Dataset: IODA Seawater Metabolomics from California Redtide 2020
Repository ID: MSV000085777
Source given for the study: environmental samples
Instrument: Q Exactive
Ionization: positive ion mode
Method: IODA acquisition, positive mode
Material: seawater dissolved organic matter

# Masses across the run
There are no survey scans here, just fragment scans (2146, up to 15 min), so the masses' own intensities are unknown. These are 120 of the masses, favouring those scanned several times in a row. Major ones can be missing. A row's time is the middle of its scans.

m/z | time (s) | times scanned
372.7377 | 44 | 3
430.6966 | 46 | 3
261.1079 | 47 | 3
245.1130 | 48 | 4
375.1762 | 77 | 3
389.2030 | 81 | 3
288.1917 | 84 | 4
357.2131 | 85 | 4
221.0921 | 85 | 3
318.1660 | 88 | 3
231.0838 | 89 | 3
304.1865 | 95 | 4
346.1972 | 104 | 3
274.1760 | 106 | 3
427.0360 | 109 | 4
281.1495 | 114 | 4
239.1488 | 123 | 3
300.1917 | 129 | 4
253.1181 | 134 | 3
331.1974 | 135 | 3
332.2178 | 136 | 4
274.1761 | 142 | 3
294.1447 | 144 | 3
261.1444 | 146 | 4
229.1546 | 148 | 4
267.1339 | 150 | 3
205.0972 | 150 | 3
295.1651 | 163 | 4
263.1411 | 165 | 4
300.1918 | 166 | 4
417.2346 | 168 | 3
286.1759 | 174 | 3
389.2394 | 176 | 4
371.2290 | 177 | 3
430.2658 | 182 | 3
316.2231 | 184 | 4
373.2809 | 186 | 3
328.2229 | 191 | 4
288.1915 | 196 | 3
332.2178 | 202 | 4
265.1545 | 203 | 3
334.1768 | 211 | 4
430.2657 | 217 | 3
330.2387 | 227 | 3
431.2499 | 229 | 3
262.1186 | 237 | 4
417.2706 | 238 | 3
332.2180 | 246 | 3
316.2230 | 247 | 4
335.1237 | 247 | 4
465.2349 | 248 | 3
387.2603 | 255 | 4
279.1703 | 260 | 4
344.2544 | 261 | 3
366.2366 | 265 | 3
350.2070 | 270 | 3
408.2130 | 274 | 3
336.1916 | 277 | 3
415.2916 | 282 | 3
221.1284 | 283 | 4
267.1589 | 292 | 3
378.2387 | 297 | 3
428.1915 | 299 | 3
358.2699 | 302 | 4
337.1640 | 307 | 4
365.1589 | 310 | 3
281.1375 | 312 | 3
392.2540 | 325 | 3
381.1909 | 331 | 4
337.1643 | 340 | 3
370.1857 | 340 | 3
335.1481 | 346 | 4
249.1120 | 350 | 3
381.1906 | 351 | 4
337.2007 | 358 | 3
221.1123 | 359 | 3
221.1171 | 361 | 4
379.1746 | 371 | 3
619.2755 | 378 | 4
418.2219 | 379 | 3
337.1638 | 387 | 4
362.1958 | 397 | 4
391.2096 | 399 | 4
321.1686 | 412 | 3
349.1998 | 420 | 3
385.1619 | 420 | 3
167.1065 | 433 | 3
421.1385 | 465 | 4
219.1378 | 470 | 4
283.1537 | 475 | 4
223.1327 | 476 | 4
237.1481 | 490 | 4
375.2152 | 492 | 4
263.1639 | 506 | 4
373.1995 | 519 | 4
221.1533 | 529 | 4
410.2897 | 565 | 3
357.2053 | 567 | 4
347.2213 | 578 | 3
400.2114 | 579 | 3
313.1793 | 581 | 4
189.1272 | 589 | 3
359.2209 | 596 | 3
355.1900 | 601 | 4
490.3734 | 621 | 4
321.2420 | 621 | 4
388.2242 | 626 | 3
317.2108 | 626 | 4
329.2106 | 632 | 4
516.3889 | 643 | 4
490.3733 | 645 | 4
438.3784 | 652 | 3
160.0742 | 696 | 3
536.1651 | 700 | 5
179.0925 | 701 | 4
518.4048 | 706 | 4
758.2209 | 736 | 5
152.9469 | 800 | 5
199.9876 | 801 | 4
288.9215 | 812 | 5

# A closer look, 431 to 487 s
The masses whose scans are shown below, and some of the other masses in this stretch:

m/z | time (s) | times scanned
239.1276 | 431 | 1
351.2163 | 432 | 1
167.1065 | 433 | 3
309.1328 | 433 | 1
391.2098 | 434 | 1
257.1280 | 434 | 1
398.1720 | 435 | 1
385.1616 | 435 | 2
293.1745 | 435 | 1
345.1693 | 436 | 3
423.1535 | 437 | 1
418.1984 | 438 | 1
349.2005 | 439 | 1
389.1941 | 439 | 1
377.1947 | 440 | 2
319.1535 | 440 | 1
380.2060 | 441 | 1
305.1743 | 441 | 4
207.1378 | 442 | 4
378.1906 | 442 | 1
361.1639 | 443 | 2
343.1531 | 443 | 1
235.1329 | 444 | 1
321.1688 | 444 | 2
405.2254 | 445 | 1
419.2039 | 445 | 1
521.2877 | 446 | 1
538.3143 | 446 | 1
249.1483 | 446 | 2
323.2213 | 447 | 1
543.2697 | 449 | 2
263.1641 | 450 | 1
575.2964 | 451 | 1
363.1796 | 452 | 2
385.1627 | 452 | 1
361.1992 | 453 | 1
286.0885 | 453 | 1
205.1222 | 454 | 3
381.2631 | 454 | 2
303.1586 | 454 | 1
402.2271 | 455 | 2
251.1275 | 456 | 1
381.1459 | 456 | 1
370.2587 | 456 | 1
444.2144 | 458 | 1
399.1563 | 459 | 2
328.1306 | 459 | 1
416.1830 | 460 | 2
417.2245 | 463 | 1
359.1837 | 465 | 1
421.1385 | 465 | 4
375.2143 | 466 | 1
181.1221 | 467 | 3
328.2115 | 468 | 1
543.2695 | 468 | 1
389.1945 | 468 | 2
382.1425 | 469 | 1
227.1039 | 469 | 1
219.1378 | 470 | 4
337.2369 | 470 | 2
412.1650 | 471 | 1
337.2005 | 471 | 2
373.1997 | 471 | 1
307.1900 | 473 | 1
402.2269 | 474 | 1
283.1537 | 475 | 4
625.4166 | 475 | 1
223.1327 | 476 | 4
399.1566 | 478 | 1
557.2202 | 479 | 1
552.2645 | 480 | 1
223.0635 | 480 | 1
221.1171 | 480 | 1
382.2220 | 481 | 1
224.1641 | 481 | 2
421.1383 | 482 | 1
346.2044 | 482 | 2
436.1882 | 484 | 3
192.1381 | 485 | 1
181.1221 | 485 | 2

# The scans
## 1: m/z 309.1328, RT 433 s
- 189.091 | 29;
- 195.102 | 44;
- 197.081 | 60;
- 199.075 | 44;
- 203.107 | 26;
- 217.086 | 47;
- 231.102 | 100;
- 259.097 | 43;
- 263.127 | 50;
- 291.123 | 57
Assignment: The ion is C16H21O6+.
Peak assignments: 189.091: C12H13O2+ (loss of C4H8O4) | 195.102: C11H15O3+ (loss of C5H6O3) | 197.081: C10H13O4+ (loss of C6H8O2) | 199.075: C13H11O2+ | 203.107: C13H15O2+ (loss of C3H6O4) | 217.086: C13H13O3+ (loss of C3H8O3) | 231.102: C14H15O3+ (loss of C2H6O3) | 259.097: C15H15O4+ | 263.127: C15H19O4+ (loss of CH2O2) | 291.123: C16H19O5+ (loss of H2O)

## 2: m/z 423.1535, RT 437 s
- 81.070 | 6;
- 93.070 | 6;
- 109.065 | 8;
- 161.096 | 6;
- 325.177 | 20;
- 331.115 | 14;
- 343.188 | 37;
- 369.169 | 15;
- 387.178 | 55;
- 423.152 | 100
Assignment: Ion C20H29ClNaO6+, likely [M+Na]+ of C20H29ClO6; structure open.
Peak assignments: 81.070: C6H9+ | 93.070: C7H9+ | 109.065: C7H9O+ | 161.096: C11H13O+ | 325.177: C19H26NaO3+ (loss of CH3ClO3) | 331.115: C16H20NaO6+ (loss of C4H9Cl) | 343.188: C19H28NaO4+ (loss of CHClO2) | 387.178: C20H28NaO6+ (loss of HCl) | 423.152: C20H29ClNaO6+ precursor

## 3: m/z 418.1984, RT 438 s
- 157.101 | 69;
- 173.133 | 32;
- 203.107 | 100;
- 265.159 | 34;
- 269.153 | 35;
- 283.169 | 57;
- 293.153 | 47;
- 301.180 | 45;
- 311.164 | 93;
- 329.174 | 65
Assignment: Elutes with scan 2, and together they fit one molecule, C20H29ClO6, as [M+Na]+ there and [M+NH4]+ here. The ion is then C20H33ClNO6+.
Peak assignments: 157.101: C12H13+ | 173.133: C13H17+ | 203.107: C13H15O2+ | 265.159: C19H21O+ | 269.153: C18H21O2+ | 283.169: C19H23O2+ | 301.180: C19H25O3+ | 311.164: C17H26ClNO2+• | 329.174: C17H28ClNO3+•

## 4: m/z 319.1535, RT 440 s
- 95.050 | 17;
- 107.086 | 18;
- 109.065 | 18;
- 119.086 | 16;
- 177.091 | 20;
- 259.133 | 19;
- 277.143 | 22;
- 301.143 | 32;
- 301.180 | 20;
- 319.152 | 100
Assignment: The ion is C18H23O5+.
Structure candidates for C18H22O5 [M+H]+, most likely first: Laurycolactone A, CC1=CC(=O)C2(C)C1CC(=O)C1(C)C3C(=O)OC(C3C)C(O)C21: 0.31 | 3-hydroxy-5,17-dioxo-4,5-secoestra-2,10-diene-3-oic acid, CC12CCC3C(=CC=C(O)C(=O)O)C(=O)CCC3C1CCC2=O: 0.06 | CC12OC34CC5CC3C3OC(=O)CC6CCCC(O1)(C4C5)C63O2: 0.03 | something else: 0.60
Peak assignments: 95.050: C6H7O+ | 107.086: C8H11+ | 109.065: C7H9O+ | 119.086: C9H11+ | 177.091: C11H13O2+ (loss of C7H10O3) | 259.133: C16H19O3+ (loss of C2H4O2) | 277.143: C16H21O4+ (loss of C2H2O) | 301.143: C18H21O4+ (loss of H2O) | 319.152: C18H23O5+ precursor

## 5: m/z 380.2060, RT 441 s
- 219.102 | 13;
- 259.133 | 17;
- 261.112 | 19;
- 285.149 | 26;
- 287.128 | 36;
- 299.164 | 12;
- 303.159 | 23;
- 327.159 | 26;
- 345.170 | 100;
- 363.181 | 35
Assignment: Ion C20H30NO6+, likely [M+NH4]+ of C20H26O6; structure open.
Peak assignments: 219.102: C13H15O3+ (loss of C7H15NO3) | 259.133: C16H19O3+ (loss of C4H11NO3) | 261.112: C15H17O4+ (loss of C5H13NO2) | 285.149: C18H21O3+ | 287.128: C17H19O4+ | 299.164: C19H23O3+ | 303.159: C18H23O4+ (loss of C2H7NO2) | 327.159: C20H23O4+ (loss of 2 H2O + NH3) | 345.170: C20H25O5+ (loss of H2O + NH3) | 363.181: C20H27O6+ (loss of NH3)

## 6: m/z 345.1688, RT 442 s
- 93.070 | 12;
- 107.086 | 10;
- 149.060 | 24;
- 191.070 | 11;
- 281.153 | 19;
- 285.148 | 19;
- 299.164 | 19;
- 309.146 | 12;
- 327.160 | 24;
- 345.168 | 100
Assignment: The ion is C20H25O5+.
Peak assignments: 93.070: C7H9+ | 107.086: C8H11+ | 149.060: C9H9O2+ (loss of C11H16O3) | 191.070: C11H11O3+ (loss of C9H14O2) | 281.153: C19H21O2+ (loss of CH2O2 + H2O) | 285.148: C18H21O3+ (loss of C2H4O2) | 299.164: C19H23O3+ (loss of CH2O2) | 327.160: C20H23O4+ (loss of H2O) | 345.168: C20H25O5+ precursor

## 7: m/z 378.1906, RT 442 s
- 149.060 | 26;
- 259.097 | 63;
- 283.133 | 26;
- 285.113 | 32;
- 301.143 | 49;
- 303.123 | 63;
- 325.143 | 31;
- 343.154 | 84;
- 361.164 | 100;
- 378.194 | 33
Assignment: Ion C20H28NO6+, likely [M+NH4]+ of C20H24O6; structure open.
Peak assignments: 149.060: C9H9O2+ | 259.097: C15H15O4+ (loss of C5H13NO2) | 283.133: C18H19O3+ | 285.113: C17H17O4+ | 301.143: C18H21O4+ (loss of C2H7NO2) | 303.123: C17H19O5+ (loss of C3H9NO) | 325.143: C20H21O4+ (loss of 2 H2O + NH3) | 343.154: C20H23O5+ (loss of H2O + NH3) | 361.164: C20H25O6+ (loss of NH3) | 378.194: C20H28NO6+ precursor

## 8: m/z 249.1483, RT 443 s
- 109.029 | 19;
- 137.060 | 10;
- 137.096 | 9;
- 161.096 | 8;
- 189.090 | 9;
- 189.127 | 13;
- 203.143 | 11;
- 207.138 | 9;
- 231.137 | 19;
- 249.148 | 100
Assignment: Ion C15H21O3+, likely [M+H]+ of C15H20O3; structure open.
Peak assignments: 109.029: C6H5O2+ (loss of C9H16O) | 137.060: C8H9O2+ (loss of C7H12O) | 137.096: C9H13O+ (loss of C6H8O2) | 161.096: C11H13O+ (loss of C4H8O2) | 189.090: C12H13O2+ (loss of C3H8O) | 189.127: C13H17O+ (loss of C2H4O2) | 203.143: C14H19O+ (loss of CH2O2) | 207.138: C13H19O2+ (loss of C2H2O) | 231.137: C15H19O2+ (loss of H2O) | 249.148: C15H21O3+ precursor

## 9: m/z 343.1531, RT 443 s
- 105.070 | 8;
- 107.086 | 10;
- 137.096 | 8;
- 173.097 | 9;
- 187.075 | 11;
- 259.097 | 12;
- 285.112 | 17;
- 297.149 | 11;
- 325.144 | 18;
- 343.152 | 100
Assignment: Comes out with scan 7, and the two masses fit one molecule, C20H24O6, as [M+NH4]+ there and [M+H-H2O]+ here. The ion is then C20H23O5+.
Peak assignments: 105.070: C8H9+ | 107.086: C8H11+ | 137.096: C9H13O+ | 173.097: C12H13O+ (loss of C8H10O4) | 187.075: C12H11O2+ (loss of C8H12O3) | 259.097: C15H15O4+ (loss of C5H8O) | 285.112: C17H17O4+ (loss of C3H6O) | 297.149: C19H21O3+ (loss of CH2O2) | 325.144: C20H21O4+ (loss of H2O) | 343.152: C20H23O5+ precursor

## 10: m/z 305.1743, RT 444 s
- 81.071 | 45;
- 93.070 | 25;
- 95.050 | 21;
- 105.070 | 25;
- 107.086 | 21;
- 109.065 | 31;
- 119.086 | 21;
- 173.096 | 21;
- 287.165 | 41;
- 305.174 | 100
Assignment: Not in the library, but it fragments like parthenolide (C=C1C(=O)OC2C1CCC(C)=CCCC1(C)OC21) offset by +56.0262 = +C3H4O. 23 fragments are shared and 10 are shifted. Formula C18H24O4, [M+H]+. Treat the relationship as a lead only.
Peak assignments: 81.071: C6H9+ | 93.070: C7H9+ | 95.050: C6H7O+ | 105.070: C8H9+ | 107.086: C8H11+ (loss of C10H14O4) | 109.065: C7H9O+ (loss of C11H16O3) | 119.086: C9H11+ (loss of C9H14O4) | 173.096: C12H13O+ (loss of C6H12O3) | 287.165: C18H23O3+ (loss of H2O) | 305.174: C18H25O4+ precursor

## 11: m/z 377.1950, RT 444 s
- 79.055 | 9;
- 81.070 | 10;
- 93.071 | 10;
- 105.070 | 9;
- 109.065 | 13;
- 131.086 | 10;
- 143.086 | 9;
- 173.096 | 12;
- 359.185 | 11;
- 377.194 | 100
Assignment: The ion is C21H29O6+.
Peak assignments: 79.055: C6H7+ | 81.070: C6H9+ | 93.071: C7H9+ | 105.070: C8H9+ | 109.065: C7H9O+ | 131.086: C10H11+ | 143.086: C11H11+ | 173.096: C12H13O+ | 359.185: C21H27O5+ (loss of H2O) | 377.194: C21H29O6+ precursor

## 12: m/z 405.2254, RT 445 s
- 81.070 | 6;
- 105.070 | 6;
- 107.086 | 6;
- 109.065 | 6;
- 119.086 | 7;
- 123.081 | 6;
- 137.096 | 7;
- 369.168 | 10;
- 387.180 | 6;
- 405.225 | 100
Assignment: Tentative composition C23H33O6+.
Peak assignments: 81.070: C6H9+ | 105.070: C8H9+ | 107.086: C8H11+ | 109.065: C7H9O+ | 119.086: C9H11+ | 123.081: C8H11O+ | 137.096: C9H13O+ | 405.225: C23H33O6+ precursor

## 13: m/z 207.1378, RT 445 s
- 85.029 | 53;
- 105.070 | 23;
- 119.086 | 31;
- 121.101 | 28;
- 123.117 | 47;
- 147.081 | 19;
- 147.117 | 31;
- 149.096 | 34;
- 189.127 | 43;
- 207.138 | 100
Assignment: The ion is C13H19O2+.
Peak assignments: 85.029: C4H5O2+ (loss of C9H14) | 105.070: C8H9+ (loss of C5H10O2) | 119.086: C9H11+ (loss of C4H8O2) | 121.101: C9H13+ (loss of C4H6O2) | 123.117: C9H15+ (loss of C4H4O2) | 147.081: C10H11O+ (loss of C3H8O) | 147.117: C11H15+ (loss of C2H4O2) | 149.096: C10H13O+ (loss of C3H6O) | 189.127: C13H17O+ (loss of H2O) | 207.138: C13H19O2+ precursor

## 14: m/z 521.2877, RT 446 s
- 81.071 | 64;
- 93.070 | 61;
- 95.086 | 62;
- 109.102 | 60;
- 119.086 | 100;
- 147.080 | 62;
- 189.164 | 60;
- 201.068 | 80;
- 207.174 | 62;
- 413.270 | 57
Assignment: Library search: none. No formula scored well. Fragments with one fitting formula: 119.086 C9H11+, 109.102 C8H13+, 95.086 C7H11+, 93.070 C7H9+, 81.071 C6H9+.

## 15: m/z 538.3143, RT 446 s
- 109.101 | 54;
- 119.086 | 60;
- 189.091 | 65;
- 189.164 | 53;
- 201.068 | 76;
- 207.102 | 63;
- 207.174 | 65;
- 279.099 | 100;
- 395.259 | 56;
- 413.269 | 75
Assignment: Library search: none. Candidate ion formulas, none certain: C25H49NO9P+, score 0.37. Fragments with one fitting formula: 119.086 C9H11+, 109.101 C8H13+.

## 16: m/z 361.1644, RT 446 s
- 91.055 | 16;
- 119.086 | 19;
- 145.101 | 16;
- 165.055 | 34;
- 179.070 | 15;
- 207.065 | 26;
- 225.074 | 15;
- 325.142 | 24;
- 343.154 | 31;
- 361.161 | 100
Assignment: Comes out with scan 7, and the two masses fit one molecule, C20H24O6, as [M+NH4]+ there and [M+H]+ here. So this ion is probably C20H25O6+.
Peak assignments: 91.055: C7H7+ | 119.086: C9H11+ | 145.101: C11H13+ | 165.055: C9H9O3+ (loss of C11H16O3) | 179.070: C10H11O3+ (loss of C10H14O3) | 207.065: C11H11O4+ (loss of C9H14O2) | 343.154: C20H23O5+ (loss of H2O) | 361.161: C20H25O6+ precursor

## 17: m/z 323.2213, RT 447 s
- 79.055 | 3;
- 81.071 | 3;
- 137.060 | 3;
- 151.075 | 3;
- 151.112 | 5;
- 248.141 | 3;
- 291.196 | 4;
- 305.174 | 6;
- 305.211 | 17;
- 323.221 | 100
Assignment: Ion C19H31O4+, likely [M+H]+ of C19H30O4; structure open.
Structure candidates for C19H30O4 [M+H]+, most likely first: decylubiquinone, CCCCCCCCCCC1=C(C)C(=O)C(OC)=C(OC)C1=O: 0.16 | CCC1=CC(CC)(CC(C=CC(C)O)CC)OC1=CC(=O)OC: 0.04 | methyl 16-methoxy-9-oxoheptadeca-10,12,14-trienoate, COC(=O)CCCCCCCC(=O)C=CC=CC=CC(C)OC: 0.03 | 16-methoxy-9-oxooctadeca-10,12,14-trienoic acid, CCC(C=CC=CC=CC(=O)CCCCCCCC(=O)O)OC: 0.03 | something else: 0.74
Peak assignments: 79.055: C6H7+ | 81.071: C6H9+ | 137.060: C8H9O2+ (loss of C11H22O2) | 151.075: C9H11O2+ (loss of C10H20O2) | 151.112: C10H15O+ (loss of C9H16O3) | 248.141: C15H20O3+• | 291.196: C18H27O3+ (loss of CH4O) | 305.211: C19H29O3+ (loss of H2O) | 323.221: C19H31O4+ precursor

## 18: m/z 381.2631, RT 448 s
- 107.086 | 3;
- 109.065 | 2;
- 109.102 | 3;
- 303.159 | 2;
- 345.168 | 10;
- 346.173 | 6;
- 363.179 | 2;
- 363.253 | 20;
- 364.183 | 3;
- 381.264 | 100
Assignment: The ion is C22H37O5+.
Peak assignments: 107.086: C8H11+ | 109.065: C7H9O+ | 109.102: C8H13+ | 363.253: C22H35O4+ (loss of H2O) | 381.264: C22H37O5+ precursor

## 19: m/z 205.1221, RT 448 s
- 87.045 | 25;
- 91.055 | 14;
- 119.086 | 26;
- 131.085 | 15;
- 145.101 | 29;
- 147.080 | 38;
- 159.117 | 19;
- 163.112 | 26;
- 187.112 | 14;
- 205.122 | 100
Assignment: The ion is C13H17O2+.
Peak assignments: 87.045: C4H7O2+ (loss of C9H10) | 91.055: C7H7+ (loss of C6H10O2) | 119.086: C9H11+ (loss of C4H6O2) | 131.085: C10H11+ (loss of C3H6O2) | 145.101: C11H13+ (loss of C2H4O2) | 147.080: C10H11O+ (loss of C3H6O) | 159.117: C12H15+ (loss of CH2O2) | 163.112: C11H15O+ (loss of C2H2O) | 187.112: C13H15O+ (loss of H2O) | 205.122: C13H17O2+ precursor

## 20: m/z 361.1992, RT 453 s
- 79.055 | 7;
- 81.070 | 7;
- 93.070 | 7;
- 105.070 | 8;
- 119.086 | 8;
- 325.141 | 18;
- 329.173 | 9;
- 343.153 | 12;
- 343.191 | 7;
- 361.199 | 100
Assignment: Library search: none. No formula scored well. Mass differences fit CH4O to 329.173. Fragments with one fitting formula: 119.086 C9H11+, 105.070 C8H9+, 93.070 C7H9+, 81.070 C6H9+, 79.055 C6H7+.

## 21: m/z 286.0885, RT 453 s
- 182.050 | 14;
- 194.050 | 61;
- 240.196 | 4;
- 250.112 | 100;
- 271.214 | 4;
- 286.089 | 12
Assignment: Ion C11H17ClN5S+, likely [M+H]+ of C11H16ClN5S; structure open.
Peak assignments: 182.050: C6H8N5S+ (loss of C5H9Cl) | 194.050: C7H8N5S+ (loss of C4H9Cl) | 250.112: C11H16N5S+ (loss of HCl) | 286.089: C11H17ClN5S+ precursor

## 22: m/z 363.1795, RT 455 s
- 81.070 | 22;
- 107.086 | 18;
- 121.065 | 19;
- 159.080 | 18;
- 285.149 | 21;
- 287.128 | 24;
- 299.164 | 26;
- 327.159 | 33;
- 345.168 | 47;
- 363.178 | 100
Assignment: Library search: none. No formula scored well. Mass differences fit 2 H2O to 327.159, CH2O2 + H2O to 299.164. Fragments with one fitting formula: 121.065 C8H9O+, 107.086 C8H11+, 81.070 C6H9+.

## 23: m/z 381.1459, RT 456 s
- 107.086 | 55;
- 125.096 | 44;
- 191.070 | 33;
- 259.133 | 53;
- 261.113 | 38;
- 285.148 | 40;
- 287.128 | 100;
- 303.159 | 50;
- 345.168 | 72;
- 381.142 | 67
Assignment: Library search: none. No formula scored well. Fragments with one fitting formula: 125.096 C8H13O+, 107.086 C8H11+.

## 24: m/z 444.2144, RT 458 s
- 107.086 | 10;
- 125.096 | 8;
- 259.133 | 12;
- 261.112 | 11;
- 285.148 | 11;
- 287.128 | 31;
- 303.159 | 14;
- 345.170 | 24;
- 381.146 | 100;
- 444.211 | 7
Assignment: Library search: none. Candidate ion formulas, none certain: C21H35NO7P+, score 0.62. The first would be C21H34NO7P as [M+H]+. If C21H35NO7P+: peaks explained: 381.146 C19H26O6P+, 303.159 C18H23O4+, 261.112 C15H17O4+, 259.133 C16H19O3+, 125.096 C8H13O+, 107.086 C8H11+.

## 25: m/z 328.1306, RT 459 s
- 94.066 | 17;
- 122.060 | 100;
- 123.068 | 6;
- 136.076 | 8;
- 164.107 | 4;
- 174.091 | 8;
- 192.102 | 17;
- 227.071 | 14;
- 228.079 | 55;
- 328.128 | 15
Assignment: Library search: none. Candidate ion formulas, none certain: C16H23ClNO4+, score 0.11. Fragments with one fitting formula: 136.076 C8H10NO+, 122.060 C7H8NO+, 94.066 C6H8N+.

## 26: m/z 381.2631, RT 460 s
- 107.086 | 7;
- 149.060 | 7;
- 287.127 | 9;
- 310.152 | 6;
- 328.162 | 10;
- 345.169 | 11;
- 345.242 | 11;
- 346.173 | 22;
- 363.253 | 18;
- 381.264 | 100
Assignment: Ion C22H37O5+, likely [M+H]+ of C22H36O5; structure open.

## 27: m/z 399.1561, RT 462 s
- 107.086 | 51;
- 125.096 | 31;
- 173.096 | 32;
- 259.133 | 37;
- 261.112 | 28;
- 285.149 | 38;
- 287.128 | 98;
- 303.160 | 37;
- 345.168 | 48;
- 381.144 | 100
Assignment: Likely calcium adduct ion: CaC17H29NO7+.

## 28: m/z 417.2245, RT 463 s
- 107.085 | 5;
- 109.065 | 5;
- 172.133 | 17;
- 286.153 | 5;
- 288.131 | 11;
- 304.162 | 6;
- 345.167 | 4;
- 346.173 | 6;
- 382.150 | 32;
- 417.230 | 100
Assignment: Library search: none. No formula scored well. Fragments with one fitting formula: 172.133 C9H18NO2+, 109.065 C7H9O+, 107.085 C8H11+.

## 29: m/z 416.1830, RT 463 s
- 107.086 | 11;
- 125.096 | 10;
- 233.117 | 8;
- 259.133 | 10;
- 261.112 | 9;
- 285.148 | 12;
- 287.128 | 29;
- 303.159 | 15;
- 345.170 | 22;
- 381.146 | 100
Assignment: Tentative composition C20H31ClNO6+. This ion alone may not settle the call.
Peak assignments: 107.086: C8H11+ | 125.096: C8H13O+ | 233.117: C14H17O3+ (loss of C6H14ClNO3) | 285.148: C18H21O3+ | 287.128: C17H19O4+ | 303.159: C18H23O4+ | 345.170: C17H28ClNO4+• | 381.146: C20H26ClO5+ (loss of H2O + NH3)

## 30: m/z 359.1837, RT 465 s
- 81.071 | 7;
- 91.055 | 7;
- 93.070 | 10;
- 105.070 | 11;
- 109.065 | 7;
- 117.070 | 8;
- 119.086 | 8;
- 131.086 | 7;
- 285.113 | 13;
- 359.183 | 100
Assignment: Tentative composition C19H28NaO5+. This ion alone may not settle the call.
Peak assignments: 81.071: C6H9+ | 91.055: C7H7+ | 93.070: C7H9+ | 105.070: C8H9+ | 109.065: C7H9O+ | 117.070: C9H9+ | 119.086: C9H11+ | 131.086: C10H11+ | 359.183: C19H28NaO5+ precursor

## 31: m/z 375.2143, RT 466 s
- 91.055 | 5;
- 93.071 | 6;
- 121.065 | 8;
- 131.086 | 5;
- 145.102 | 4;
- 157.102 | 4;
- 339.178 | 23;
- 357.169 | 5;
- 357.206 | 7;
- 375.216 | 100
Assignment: Tentative composition C20H32NaO5+.
Structure candidates for C20H32O5 [M+Na]+, most likely first: PGI2, CCCCCC(O)C=CC1C(O)CC2OC(=CCCCC(=O)O)CC21: 0.20 | something else: 0.80
Peak assignments: 91.055: C7H7+ | 93.071: C7H9+ | 121.065: C8H9O+ | 131.086: C10H11+ | 145.102: C11H13+ | 157.102: C12H13+ | 375.216: C20H32NaO5+ precursor

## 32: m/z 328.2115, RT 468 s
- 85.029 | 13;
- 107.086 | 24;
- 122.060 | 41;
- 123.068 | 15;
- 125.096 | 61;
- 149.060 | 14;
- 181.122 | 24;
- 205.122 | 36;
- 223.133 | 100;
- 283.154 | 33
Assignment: The ion is C17H30NO5+.
Peak assignments: 85.029: C4H5O2+ | 107.086: C8H11+ | 125.096: C8H13O+ | 149.060: C9H9O2+ | 181.122: C11H17O2+ (loss of C6H13NO3) | 223.133: C13H19O3+ (loss of C4H11NO2) | 283.154: C15H23O5+ (loss of C2H7N)

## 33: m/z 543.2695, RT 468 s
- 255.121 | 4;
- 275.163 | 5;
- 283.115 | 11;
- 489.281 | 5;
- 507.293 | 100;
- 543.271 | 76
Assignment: Tentative composition C26H45ClNaO8+.
Peak assignments: 275.163: C17H23O3+ | 283.115: C12H20NaO6+ | 507.293: C26H44NaO8+ (loss of HCl) | 543.271: C26H45ClNaO8+ precursor

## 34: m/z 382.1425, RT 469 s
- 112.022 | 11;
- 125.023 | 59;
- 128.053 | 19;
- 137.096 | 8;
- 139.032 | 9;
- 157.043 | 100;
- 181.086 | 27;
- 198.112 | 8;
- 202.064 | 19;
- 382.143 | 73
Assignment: [M+H]+ of C17H23N3O5S; a weak lead is CCCC(NC(=O)C1(C)CSC(C(C)=NO)=N1)c1cc(OC)cc(=O)o1 or something close to it.
Structure candidates for C17H23N3O5S [M+H]+, most likely first: CCCC(NC(=O)C1(C)CSC(C(C)=NO)=N1)c1cc(OC)cc(=O)o1: 0.37 | CCCC(NC(=O)C1CSC(C(C)=NOC)=N1)c1cc(OC)cc(=O)o1: 0.03 | something else: 0.60
Peak assignments: 112.022: C5H6NS+ | 125.023: C6H5O3+ | 128.053: C6H10NS+ | 137.096: C9H13O+ | 139.032: C6H7N2S+ | 157.043: C6H9N2OS+ | 181.086: C10H13O3+ | 198.112: C10H16NO3+ (loss of C7H8N2O2S) | 382.143: C17H24N3O5S+ precursor

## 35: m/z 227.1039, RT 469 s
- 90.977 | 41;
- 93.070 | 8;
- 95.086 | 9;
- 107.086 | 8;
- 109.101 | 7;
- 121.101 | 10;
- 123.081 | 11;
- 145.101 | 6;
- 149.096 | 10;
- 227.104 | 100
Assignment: The ion is C13H16NaO2+. This ion alone may not settle the call.
Peak assignments: 93.070: C7H9+ (loss of C6H7NaO2) | 95.086: C7H11+ (loss of C6H5NaO2) | 107.086: C8H11+ (loss of C5H5NaO2) | 109.101: C8H13+ (loss of C5H3NaO2) | 121.101: C9H13+ (loss of C4H3NaO2) | 123.081: C8H11O+ (loss of C5H5NaO) | 145.101: C11H13+ (loss of C2H3NaO2) | 149.096: C10H13O+ (loss of C3H3NaO) | 227.104: C13H16NaO2+ precursor

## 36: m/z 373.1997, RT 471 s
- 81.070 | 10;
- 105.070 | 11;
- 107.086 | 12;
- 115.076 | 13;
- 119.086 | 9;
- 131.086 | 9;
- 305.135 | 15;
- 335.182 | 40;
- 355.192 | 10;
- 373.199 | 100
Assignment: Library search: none. No formula scored well. Fragments with one fitting formula: 131.086 C10H11+, 119.086 C9H11+, 115.076 C6H11O2+, 107.086 C8H11+, 105.070 C8H9+, 81.070 C6H9+.

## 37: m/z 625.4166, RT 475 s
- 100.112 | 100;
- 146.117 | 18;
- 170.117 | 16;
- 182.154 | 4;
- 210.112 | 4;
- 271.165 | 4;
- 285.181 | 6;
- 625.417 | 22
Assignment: Tentative composition C32H57N4O8+.
Peak assignments: 100.112: C6H14N+ | 146.117: C7H16NO2+ | 170.117: C9H16NO2+ | 182.154: C11H20NO+ | 210.112: C11H16NO3+ | 285.181: C14H25N2O4+ | 625.417: C32H57N4O8+ precursor

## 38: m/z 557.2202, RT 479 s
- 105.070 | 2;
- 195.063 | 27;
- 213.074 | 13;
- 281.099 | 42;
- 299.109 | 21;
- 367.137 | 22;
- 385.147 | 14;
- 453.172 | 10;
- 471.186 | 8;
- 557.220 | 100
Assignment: [M+Na]+ of C24H38O13, probably CC(O)CC(=O)OC(C)CC(=O)OC(C)CC(=O)OC(C)CC(=O)OC(C)CC(=O)OC(C)CC(=O)O. Likely class: Carboxylic acids and derivatives.
Structure candidates for C24H38O13 [M+Na]+, most likely first: CC(O)CC(=O)OC(C)CC(=O)OC(C)CC(=O)OC(C)CC(=O)OC(C)CC(=O)OC(C)CC(=O)O: 0.79 | something else: 0.21
Peak assignments: 105.070: C8H9+ | 195.063: C8H12NaO4+ | 213.074: C8H14NaO5+ | 281.099: C12H18NaO6+ | 299.109: C12H20NaO7+ | 367.137: C16H24NaO8+ (loss of C8H14O5) | 385.147: C16H26NaO9+ (loss of C8H12O4) | 453.172: C20H30NaO10+ (loss of C4H8O3) | 557.220: C24H38NaO13+ precursor

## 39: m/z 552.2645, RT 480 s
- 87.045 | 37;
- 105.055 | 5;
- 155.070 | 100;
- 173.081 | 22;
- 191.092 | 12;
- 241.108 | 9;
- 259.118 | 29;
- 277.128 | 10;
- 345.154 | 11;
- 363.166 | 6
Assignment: Elutes with scan 38, and together they fit one molecule, C24H38O13, as [M+Na]+ there and [M+NH4]+ here. [M+NH4]+ of C24H38O13, probably CC(O)CC(=O)OC(C)CC(=O)OC(C)CC(=O)OC(C)CC(=O)OC(C)CC(=O)OC(C)CC(=O)O. Likely class: Carboxylic acids and derivatives.
Structure candidates for C24H38O13 [M+NH4]+, most likely first: CC(O)CC(=O)OC(C)CC(=O)OC(C)CC(=O)OC(C)CC(=O)OC(C)CC(=O)OC(C)CC(=O)O: 0.75 | something else: 0.25
Peak assignments: 87.045: C4H7O2+ | 105.055: C4H9O3+ | 155.070: C8H11O3+ | 173.081: C8H13O4+ | 191.092: C8H15O5+ | 241.108: C12H17O5+ | 259.118: C12H19O6+ | 277.128: C12H21O7+ | 345.154: C16H25O8+ | 363.166: C16H27O9+ (loss of C8H15NO4)

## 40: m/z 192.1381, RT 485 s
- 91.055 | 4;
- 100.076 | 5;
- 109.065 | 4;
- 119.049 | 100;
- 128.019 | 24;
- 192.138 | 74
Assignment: The ion is C12H18NO+. Likely class: Benzene and substituted derivatives.
Peak assignments: 91.055: C7H7+ (loss of C5H11NO) | 100.076: C5H10NO+ (loss of C7H8) | 109.065: C7H9O+ (loss of C5H9N) | 119.049: C8H7O+ (loss of C4H11N) | 192.138: C12H18NO+ precursor

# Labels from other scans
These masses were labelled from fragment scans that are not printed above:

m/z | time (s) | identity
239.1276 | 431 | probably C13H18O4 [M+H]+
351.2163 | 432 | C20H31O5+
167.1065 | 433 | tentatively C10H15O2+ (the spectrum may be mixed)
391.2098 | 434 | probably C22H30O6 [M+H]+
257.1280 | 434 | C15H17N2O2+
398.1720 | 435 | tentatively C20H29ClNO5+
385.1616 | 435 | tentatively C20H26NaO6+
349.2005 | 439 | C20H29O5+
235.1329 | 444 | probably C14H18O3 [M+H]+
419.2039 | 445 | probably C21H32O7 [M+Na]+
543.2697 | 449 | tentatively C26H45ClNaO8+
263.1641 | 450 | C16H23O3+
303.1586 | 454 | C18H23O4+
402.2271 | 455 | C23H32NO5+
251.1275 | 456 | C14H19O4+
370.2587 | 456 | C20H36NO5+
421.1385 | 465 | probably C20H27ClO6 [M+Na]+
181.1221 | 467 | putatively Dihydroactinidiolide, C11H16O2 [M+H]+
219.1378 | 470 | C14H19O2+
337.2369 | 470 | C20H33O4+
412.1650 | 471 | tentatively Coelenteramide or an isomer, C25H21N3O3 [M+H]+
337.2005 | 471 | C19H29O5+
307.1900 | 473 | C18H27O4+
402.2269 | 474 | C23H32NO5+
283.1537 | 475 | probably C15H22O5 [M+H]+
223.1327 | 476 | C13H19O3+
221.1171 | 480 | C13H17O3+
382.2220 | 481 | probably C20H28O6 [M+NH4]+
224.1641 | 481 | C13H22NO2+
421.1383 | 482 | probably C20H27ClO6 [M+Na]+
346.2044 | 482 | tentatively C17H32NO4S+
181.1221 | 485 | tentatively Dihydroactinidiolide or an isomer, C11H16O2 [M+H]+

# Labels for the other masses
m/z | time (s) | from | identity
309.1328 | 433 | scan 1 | C16H21O6+
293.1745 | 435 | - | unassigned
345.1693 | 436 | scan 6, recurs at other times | C20H25O5+ (perhaps background, or a peak's tail)
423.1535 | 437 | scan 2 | probably C20H29ClO6 [M+Na]+
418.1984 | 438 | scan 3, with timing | probably [M+NH4]+ of the molecule that gives 423.1535 (C20H29ClO6)
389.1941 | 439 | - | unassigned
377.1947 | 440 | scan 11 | C21H29O6+
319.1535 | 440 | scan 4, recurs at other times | C18H23O5+ (perhaps background, or a peak's tail)
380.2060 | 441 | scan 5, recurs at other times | probably C20H26O6 [M+NH4]+ (perhaps background, or a peak's tail)
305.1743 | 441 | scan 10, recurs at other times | probably C18H24O4 [M+H]+ (perhaps background, or a peak's tail)
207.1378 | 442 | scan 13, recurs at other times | C13H19O2+ (perhaps background, or a peak's tail)
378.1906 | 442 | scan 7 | probably C20H24O6 [M+NH4]+
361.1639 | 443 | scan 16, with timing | probably [M+H]+ of the molecule that gives 378.1906 (C20H24O6)
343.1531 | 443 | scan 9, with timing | probably [M+H-H2O]+ of the molecule that gives 378.1906 (C20H24O6)
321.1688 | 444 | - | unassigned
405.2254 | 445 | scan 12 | tentatively C23H33O6+
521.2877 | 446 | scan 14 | unassigned
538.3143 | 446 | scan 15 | unassigned
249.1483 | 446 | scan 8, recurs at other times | probably C15H20O3 [M+H]+ (perhaps background, or a peak's tail)
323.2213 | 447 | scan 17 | probably C19H30O4 [M+H]+
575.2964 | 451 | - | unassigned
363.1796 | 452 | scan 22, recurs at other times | unassigned (perhaps background, or a peak's tail)
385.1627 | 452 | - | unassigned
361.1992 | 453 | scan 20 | unassigned
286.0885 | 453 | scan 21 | probably C11H16ClN5S [M+H]+
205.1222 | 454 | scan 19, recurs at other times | C13H17O2+ (perhaps background, or a peak's tail)
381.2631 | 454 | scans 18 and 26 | probably C22H36O5 [M+H]+
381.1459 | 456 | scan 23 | unassigned
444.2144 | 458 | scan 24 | unassigned
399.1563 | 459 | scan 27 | probably a calcium adduct ion
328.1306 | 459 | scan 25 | unassigned
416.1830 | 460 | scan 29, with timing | probably [M+NH4]+ of the molecule that gives 421.1385 (C20H27ClO6)
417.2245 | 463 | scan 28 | unassigned
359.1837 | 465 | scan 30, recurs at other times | tentatively C19H28NaO5+ (perhaps background, or a peak's tail)
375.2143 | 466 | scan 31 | tentatively C20H32NaO5+
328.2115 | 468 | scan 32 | C17H30NO5+
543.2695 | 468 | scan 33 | tentatively C26H45ClNaO8+
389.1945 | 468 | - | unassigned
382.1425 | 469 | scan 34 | tentatively CCCC(NC(=O)C1(C)CSC(C(C)=NO)=N1)c1cc(OC)cc(=O)o1 or an isomer, C17H23N3O5S [M+H]+
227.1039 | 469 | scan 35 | probably C13H16NaO2+
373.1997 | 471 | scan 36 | unassigned
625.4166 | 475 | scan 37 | tentatively C32H57N4O8+
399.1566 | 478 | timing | probably [M+H]+ of the molecule that gives 421.1383 (C20H27ClO6)
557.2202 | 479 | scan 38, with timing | probably [M+Na]+ of the molecule that gives 552.2645 (C24H38O13), usually a lab contaminant
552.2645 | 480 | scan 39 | likely CC(O)CC(=O)OC(C)CC(=O)OC(C)CC(=O)OC(C)CC(=O)OC(C)CC(=O)OC(C)CC(=O)O, C24H38O13 [M+NH4]+, usually a lab contaminant
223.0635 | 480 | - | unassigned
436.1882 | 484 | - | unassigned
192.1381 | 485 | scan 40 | C12H18NO+

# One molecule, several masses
- At 437 s, 2 masses probably come from one molecule, C20H29ClO6: 423.1535 [M+Na]+ and 418.1984 [M+NH4]+.
- At 442 s, 3 masses probably come from one molecule, C20H24O6: 378.1906 [M+NH4]+, 361.1639 [M+H]+ and 343.1531 [M+H-H2O]+.
- At 465 s, 2 masses probably come from one molecule, C20H27ClO6: 421.1385 [M+Na]+ and 416.1830 [M+NH4]+.
- At 480 s, 2 masses probably come from one molecule, likely CC(O)CC(=O)OC(C)CC(=O)OC(C)CC(=O)OC(C)CC(=O)OC(C)CC(=O)OC(C)CC(=O)O (C24H38O13), usually a lab contaminant: 552.2645 [M+NH4]+ and 557.2202 [M+Na]+.
- At 482 s, 2 masses probably come from one molecule, C20H27ClO6: 421.1383 [M+Na]+ and 399.1566 [M+H]+.